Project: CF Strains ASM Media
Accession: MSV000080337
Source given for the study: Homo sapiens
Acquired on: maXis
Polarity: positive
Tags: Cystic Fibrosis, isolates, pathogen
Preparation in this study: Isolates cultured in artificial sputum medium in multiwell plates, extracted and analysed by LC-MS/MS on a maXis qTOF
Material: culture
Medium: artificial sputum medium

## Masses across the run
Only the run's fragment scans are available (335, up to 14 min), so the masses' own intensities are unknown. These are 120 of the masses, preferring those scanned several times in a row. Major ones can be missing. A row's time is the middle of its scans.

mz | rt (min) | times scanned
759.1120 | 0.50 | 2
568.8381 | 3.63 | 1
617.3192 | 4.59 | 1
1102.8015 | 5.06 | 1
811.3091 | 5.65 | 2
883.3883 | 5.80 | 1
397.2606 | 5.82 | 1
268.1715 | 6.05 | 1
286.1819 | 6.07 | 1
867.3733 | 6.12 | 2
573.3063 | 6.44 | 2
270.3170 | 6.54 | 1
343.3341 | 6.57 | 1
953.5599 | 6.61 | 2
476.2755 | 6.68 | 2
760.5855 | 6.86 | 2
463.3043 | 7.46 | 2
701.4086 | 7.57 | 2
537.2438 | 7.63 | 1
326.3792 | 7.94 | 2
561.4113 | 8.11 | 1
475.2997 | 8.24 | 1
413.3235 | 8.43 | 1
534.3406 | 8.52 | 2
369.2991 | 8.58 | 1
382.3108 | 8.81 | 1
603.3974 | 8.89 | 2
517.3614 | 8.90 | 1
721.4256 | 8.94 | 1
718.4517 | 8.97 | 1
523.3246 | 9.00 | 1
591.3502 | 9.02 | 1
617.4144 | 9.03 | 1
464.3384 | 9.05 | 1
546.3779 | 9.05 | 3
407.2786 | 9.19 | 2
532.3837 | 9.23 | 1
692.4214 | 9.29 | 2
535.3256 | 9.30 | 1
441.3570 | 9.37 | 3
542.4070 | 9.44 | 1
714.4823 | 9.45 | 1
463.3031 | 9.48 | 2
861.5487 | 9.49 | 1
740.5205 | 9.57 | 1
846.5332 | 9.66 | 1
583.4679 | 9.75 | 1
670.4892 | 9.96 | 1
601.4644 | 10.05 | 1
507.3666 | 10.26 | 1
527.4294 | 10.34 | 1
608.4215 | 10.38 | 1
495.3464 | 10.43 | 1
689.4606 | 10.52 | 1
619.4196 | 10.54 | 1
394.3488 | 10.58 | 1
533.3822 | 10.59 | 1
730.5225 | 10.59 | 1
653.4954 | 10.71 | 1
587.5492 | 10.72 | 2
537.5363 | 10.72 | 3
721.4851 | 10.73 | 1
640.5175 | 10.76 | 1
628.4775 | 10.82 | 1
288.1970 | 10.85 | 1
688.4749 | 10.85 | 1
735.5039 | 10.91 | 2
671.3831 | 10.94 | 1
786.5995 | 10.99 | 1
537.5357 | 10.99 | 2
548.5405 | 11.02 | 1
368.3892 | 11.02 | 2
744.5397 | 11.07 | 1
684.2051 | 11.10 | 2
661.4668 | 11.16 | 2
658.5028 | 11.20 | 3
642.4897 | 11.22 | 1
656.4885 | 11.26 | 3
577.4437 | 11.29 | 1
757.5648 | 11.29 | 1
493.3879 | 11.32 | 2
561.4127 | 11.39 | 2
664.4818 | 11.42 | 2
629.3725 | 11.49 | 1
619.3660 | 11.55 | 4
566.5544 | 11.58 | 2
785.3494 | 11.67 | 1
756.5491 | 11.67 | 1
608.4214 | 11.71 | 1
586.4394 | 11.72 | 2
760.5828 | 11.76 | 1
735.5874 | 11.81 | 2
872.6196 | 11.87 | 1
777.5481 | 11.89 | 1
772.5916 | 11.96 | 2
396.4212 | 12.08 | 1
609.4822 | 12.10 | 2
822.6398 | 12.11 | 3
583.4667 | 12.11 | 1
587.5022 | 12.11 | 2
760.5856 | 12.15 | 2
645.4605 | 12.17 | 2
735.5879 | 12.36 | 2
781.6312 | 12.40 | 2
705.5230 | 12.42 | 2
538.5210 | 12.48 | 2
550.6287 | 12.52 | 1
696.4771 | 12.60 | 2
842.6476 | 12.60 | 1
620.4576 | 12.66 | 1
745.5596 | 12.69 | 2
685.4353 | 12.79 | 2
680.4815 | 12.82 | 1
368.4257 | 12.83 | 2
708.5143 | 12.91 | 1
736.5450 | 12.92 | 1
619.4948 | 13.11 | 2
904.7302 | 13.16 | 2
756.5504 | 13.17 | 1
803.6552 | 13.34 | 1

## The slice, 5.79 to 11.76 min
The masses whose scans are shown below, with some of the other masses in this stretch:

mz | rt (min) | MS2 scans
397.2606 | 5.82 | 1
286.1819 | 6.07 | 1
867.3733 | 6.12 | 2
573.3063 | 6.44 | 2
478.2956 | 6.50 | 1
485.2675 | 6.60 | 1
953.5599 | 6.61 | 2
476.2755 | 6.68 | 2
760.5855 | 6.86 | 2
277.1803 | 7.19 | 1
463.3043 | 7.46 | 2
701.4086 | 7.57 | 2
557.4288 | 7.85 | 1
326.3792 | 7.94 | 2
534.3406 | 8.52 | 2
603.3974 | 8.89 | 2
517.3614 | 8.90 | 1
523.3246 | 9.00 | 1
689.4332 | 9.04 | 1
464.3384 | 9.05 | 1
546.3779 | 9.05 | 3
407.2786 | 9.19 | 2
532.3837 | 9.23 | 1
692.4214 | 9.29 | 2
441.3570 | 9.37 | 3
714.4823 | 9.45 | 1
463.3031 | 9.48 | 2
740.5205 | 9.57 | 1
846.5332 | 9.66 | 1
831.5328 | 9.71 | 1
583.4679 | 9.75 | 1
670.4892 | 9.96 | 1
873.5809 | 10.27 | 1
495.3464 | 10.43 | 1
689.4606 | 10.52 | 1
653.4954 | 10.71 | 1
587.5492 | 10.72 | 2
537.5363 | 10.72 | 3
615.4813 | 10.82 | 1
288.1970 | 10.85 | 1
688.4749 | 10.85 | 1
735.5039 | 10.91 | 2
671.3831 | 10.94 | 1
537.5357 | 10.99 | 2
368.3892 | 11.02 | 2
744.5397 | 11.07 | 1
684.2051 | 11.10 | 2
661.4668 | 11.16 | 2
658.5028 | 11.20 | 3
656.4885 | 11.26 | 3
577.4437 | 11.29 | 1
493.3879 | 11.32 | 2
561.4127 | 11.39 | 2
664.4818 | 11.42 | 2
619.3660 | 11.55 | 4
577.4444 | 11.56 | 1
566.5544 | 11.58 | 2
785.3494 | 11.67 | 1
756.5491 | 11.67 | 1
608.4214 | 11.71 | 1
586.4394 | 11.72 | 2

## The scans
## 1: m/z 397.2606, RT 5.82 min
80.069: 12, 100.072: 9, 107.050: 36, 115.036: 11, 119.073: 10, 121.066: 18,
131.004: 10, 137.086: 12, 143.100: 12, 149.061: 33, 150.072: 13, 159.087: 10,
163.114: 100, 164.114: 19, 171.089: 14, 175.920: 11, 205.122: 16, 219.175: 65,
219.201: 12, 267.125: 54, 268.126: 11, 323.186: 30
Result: Ion formula probably C22H37O6+. Some main peaks are unassigned, so the spectrum may be mixed.

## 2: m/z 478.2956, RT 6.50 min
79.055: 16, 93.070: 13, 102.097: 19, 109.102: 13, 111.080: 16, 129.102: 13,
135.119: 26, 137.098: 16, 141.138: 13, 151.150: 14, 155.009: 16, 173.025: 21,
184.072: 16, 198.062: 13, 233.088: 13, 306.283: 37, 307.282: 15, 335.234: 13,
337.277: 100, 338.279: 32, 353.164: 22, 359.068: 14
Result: Ion formula C23H45NO7P+; adduct and structure open. This scan alone may not settle the call.

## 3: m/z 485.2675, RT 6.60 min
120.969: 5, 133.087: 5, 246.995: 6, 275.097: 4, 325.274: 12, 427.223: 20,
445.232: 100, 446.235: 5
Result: Formula candidates: C25H42O7P+ 0.34.

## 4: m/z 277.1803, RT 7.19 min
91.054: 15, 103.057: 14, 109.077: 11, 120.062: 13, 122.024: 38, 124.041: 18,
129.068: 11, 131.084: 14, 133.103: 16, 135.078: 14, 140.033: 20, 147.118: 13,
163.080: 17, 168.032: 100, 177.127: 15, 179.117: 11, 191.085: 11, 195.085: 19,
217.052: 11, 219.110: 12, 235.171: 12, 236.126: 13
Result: Ion formula probably C17H25O3+. Some main peaks are unassigned, so the spectrum may be mixed.

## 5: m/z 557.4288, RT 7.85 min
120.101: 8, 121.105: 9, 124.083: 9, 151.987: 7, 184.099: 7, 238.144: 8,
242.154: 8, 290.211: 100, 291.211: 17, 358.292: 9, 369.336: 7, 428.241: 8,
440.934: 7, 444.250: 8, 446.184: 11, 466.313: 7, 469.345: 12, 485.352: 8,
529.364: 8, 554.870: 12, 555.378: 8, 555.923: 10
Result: Fragments with one fitting formula: 120.101 C5H14NO2+.

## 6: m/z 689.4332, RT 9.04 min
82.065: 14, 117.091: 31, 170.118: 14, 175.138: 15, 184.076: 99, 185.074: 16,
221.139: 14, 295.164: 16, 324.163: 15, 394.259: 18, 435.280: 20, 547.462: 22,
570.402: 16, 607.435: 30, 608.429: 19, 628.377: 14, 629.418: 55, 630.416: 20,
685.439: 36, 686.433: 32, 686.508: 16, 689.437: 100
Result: Fragments with one fitting formula: 82.065 C5H8N+.

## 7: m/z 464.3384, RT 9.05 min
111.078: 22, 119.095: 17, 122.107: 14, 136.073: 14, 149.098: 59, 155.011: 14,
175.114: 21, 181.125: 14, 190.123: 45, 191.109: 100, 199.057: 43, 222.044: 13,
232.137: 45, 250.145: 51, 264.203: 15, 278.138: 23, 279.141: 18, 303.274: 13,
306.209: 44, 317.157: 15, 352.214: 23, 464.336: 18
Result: No confident match or formula.

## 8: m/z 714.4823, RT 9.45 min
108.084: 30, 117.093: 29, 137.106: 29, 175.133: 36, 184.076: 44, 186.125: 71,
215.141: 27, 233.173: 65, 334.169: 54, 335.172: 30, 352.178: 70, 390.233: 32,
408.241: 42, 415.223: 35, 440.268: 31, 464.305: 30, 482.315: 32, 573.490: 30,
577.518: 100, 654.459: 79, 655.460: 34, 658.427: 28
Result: Mass differences fit C2H4O2 to 654.459.

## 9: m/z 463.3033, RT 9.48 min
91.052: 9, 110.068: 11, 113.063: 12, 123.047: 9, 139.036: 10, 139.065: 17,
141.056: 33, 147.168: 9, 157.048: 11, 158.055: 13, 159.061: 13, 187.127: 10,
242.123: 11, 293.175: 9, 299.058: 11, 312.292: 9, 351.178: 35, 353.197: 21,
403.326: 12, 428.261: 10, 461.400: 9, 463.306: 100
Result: Ion formula probably C25H44NaO6+.

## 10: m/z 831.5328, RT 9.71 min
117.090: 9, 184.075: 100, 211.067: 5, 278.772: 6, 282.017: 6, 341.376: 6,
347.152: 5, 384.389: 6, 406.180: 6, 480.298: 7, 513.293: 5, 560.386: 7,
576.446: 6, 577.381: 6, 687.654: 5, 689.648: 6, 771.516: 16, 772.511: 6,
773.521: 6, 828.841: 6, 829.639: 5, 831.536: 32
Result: Mass differences fit C2H4O2 to 771.516.

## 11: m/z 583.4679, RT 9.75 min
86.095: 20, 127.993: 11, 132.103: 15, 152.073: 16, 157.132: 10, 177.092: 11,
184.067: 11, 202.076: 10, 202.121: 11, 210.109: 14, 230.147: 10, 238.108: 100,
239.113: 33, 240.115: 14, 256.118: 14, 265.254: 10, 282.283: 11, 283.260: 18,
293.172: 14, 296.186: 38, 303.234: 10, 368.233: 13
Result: Fragments with one fitting formula: 132.103 C6H14NO2+.

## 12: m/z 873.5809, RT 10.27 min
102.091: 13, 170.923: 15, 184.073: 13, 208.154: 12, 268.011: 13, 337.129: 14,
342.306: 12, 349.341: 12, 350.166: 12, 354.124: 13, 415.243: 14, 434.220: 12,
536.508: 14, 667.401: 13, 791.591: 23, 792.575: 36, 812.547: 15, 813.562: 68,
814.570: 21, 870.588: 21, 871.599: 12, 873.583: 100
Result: Mass differences fit C2H4O2 to 813.562.

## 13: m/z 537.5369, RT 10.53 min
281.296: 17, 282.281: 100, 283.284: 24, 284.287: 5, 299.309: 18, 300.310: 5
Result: Tentatively N-[2-(hexadecanoylamino)ethyl]hexadecanamide, CCCCCCCCCCCCCCCC(=O)NCCNC(=O)CCCCCCCCCCCCCCC or a related isomer (C34H68N2O2, [M+H]+). Confidence 0.68.
Annotated peaks: 281.296 = C18H37N2+; 282.281 = C18H36NO+

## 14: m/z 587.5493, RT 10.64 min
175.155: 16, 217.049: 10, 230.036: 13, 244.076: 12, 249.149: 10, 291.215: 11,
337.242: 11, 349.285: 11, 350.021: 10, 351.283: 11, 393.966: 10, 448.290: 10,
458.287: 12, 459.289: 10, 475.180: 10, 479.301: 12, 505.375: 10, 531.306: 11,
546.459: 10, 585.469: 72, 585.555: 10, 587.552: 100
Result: Ion formula C36H72N2NaO2+; adduct and structure open. This ion alone may not settle the call. Some main peaks are unassigned, so the spectrum may be mixed.

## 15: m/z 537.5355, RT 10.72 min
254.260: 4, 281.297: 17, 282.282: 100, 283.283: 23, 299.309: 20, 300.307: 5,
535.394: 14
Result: Ion formula probably C34H69N2O2+. This scan alone may not settle the call.

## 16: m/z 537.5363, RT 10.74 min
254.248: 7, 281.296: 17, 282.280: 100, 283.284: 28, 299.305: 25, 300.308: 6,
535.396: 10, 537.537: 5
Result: Tentatively N-[2-(hexadecanoylamino)ethyl]hexadecanamide, CCCCCCCCCCCCCCCC(=O)NCCNC(=O)CCCCCCCCCCCCCCC or a related isomer (C34H68N2O2, [M+H]+). Confidence 0.64. Likely class: Fatty Acyls.
Annotated peaks: 254.248 = C16H32NO+; 281.296 = C18H37N2+; 282.280 = C18H36NO+; 299.305 = C18H39N2O+; 537.537 = C34H69N2O2+ precursor

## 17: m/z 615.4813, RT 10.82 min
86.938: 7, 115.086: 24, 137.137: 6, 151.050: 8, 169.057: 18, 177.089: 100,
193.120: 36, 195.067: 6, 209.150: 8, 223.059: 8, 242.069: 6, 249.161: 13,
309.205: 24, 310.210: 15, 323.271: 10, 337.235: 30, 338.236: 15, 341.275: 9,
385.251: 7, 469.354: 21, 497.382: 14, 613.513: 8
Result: Fragments with one fitting formula: 115.086 C5H11N2O+.

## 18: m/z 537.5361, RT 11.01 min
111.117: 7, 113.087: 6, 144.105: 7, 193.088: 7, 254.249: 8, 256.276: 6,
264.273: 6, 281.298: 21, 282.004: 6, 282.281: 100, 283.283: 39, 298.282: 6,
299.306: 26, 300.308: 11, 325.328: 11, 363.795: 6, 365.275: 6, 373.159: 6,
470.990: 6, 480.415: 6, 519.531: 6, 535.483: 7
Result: Likely formula C34H68N2O2 ([M+H]+, ion C34H69N2O2+). Confidence 0.80. Likely class: Fatty Acyls.
Annotated peaks: 111.117 = C8H15+; 254.249 = C16H32NO+; 281.298 = C18H37N2+; 282.281 = C18H36NO+; 299.306 = C18H39N2O+
Possible structures for C34H68N2O2 [M+H]+ (probability): N-[2-(hexadecanoylamino)ethyl]hexadecanamide, CCCCCCCCCCCCCCCC(=O)NCCNC(=O)CCCCCCCCCCCCCCC 0.20; 2-hexyl-N-[2-(2-hexyldecanoylamino)ethyl]decanamide, CCCCCCCCC(CCCCCC)C(=O)NCCNC(=O)C(CCCCCC)CCCCCCCC 0.04; other 0.76

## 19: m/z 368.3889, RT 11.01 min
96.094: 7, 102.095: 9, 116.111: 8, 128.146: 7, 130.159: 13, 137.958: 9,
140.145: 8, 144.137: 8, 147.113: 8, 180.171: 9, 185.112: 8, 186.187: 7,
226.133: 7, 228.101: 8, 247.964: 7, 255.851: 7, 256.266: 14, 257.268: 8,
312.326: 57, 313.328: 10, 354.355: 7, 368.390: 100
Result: Ion formula C24H50NO+; adduct and structure open.

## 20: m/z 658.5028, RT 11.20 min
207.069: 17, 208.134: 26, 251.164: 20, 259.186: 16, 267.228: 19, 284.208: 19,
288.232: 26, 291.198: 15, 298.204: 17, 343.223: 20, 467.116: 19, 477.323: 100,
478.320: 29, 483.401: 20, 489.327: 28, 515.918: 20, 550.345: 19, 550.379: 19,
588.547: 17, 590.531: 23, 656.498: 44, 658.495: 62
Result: No confident match or formula.

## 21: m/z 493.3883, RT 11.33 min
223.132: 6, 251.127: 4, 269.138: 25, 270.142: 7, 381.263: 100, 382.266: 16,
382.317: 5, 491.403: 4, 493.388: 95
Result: Likely formula C28H54O5 ([M+Na]+, ion C28H54NaO5+). Confidence 0.79.
Annotated peaks: 381.263 = C20H38NaO5+; 493.388 = C28H54NaO5+ precursor
Possible structures for C28H54O5 [M+Na]+ (probability): 2-ethylhexyl 6-[6-(2-ethylhexoxy)-6-oxohexoxy]hexanoate, CCCCC(CC)COC(=O)CCCCCOCCCCCC(=O)OCC(CC)CCCC 0.21; CCCCC(CC)COC(=O)CC(OCC(CC)CCCC)C(=O)OCC(CC)CCCC (in silico) 0.03; other 0.76

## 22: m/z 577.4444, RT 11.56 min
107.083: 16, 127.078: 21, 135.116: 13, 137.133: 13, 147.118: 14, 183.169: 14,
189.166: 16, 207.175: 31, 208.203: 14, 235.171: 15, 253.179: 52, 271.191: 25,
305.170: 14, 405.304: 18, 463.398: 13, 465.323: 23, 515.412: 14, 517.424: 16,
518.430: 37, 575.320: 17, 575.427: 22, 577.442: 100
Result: Ion formula probably C35H61O6+. This scan alone may not settle the call.

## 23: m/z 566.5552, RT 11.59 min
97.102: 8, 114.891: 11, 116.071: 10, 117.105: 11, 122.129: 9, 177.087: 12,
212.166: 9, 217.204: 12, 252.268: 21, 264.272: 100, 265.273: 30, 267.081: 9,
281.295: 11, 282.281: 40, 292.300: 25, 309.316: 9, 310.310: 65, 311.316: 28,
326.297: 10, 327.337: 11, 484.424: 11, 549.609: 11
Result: Ion formula C36H72NO3+; adduct and structure open. This scan alone may not settle the call. Some main peaks are unassigned, so the spectrum may be mixed.

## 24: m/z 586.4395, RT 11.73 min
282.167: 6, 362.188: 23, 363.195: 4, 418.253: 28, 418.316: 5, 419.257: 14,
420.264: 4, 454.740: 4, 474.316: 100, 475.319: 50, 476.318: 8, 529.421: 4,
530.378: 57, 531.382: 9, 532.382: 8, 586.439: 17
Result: Likely formula C36H60NO3P ([M+H]+, ion C36H61NO3P+). Confidence 0.79.
Annotated peaks: 362.188 = C20H29NO3P+; 418.253 = C24H37NO3P+; 420.264 = C24H39NO3P+; 474.316 = C28H45NO3P+; 530.378 = C32H53NO3P+ loss of C4H8; 586.439 = C36H61NO3P+ precursor
Possible structures for C36H60NO3P [M+H]+ (probability): CCCCN(CCCC)P(=O)(Oc1ccc(C(C)(C)C)cc1C(C)(C)C)Oc1ccc(C(C)(C)C)cc1C(C)(C)C (in silico) 0.11; CC(C)(C)c1cc(C(C)(C)C)c(OP(N)(=O)Oc2c(C(C)(C)C)cc(C(C)(C)C)cc2C(C)(C)C)c(C(C)(C)C)c1 (in silico) 0.03; other 0.86

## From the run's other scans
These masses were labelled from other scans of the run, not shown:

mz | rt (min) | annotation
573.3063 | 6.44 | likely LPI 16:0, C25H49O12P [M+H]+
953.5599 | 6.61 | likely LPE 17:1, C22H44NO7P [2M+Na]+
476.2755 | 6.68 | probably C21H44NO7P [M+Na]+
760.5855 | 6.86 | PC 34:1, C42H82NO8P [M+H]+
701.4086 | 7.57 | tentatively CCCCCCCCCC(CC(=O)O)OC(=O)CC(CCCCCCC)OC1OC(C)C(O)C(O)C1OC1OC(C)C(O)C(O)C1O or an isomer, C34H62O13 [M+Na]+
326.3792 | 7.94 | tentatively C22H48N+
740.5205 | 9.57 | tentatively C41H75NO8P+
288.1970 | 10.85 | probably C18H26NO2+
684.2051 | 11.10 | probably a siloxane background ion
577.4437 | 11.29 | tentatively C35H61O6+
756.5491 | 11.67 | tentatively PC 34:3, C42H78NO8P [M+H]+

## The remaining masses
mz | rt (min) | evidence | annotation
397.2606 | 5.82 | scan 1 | tentatively C22H37O6+ (the spectrum may be mixed)
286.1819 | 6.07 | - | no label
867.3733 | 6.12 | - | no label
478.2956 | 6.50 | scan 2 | probably C23H45NO7P+
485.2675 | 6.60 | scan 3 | no label
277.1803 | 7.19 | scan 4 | tentatively C17H25O3+ (the spectrum may be mixed)
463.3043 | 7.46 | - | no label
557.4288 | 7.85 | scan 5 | no label
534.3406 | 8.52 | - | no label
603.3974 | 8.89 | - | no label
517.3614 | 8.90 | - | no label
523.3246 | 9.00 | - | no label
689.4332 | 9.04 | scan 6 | no label
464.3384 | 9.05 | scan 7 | no label
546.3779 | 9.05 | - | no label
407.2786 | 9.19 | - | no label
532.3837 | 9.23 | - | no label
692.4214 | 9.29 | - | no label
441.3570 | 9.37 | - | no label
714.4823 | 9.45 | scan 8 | no label
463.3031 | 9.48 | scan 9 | tentatively C25H44NaO6+
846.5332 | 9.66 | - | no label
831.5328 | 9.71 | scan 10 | no label
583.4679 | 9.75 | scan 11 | no label
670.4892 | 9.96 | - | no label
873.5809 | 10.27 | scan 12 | no label
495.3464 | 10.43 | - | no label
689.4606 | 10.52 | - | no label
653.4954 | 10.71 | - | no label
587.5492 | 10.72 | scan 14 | probably C36H72N2NaO2+ (the spectrum may be mixed)
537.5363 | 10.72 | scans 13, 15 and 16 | tentatively N-[2-(hexadecanoylamino)ethyl]hexadecanamide or an isomer, C34H68N2O2 [M+H]+, usually a lab contaminant
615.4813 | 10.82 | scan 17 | no label
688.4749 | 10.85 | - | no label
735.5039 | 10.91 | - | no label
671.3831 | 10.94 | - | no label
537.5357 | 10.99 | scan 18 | probably C34H68N2O2 [M+H]+
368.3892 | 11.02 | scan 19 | probably C24H50NO+
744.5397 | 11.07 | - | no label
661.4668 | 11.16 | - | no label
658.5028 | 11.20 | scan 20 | no label
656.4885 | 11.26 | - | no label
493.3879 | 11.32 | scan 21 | probably C28H54O5 [M+Na]+
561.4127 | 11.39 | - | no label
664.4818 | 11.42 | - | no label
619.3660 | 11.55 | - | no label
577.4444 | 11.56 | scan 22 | tentatively C35H61O6+
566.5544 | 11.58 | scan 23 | probably C36H72NO3+ (the spectrum may be mixed)
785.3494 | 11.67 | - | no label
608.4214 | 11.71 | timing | probably [M+Na]+ of the molecule that gives 586.4394 (C36H60NO3P)
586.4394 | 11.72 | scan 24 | probably C36H60NO3P [M+H]+

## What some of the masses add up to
- At 11.72 min, 2 masses probably come from one molecule, C36H60NO3P: 586.4394 [M+H]+ and 608.4214 [M+Na]+.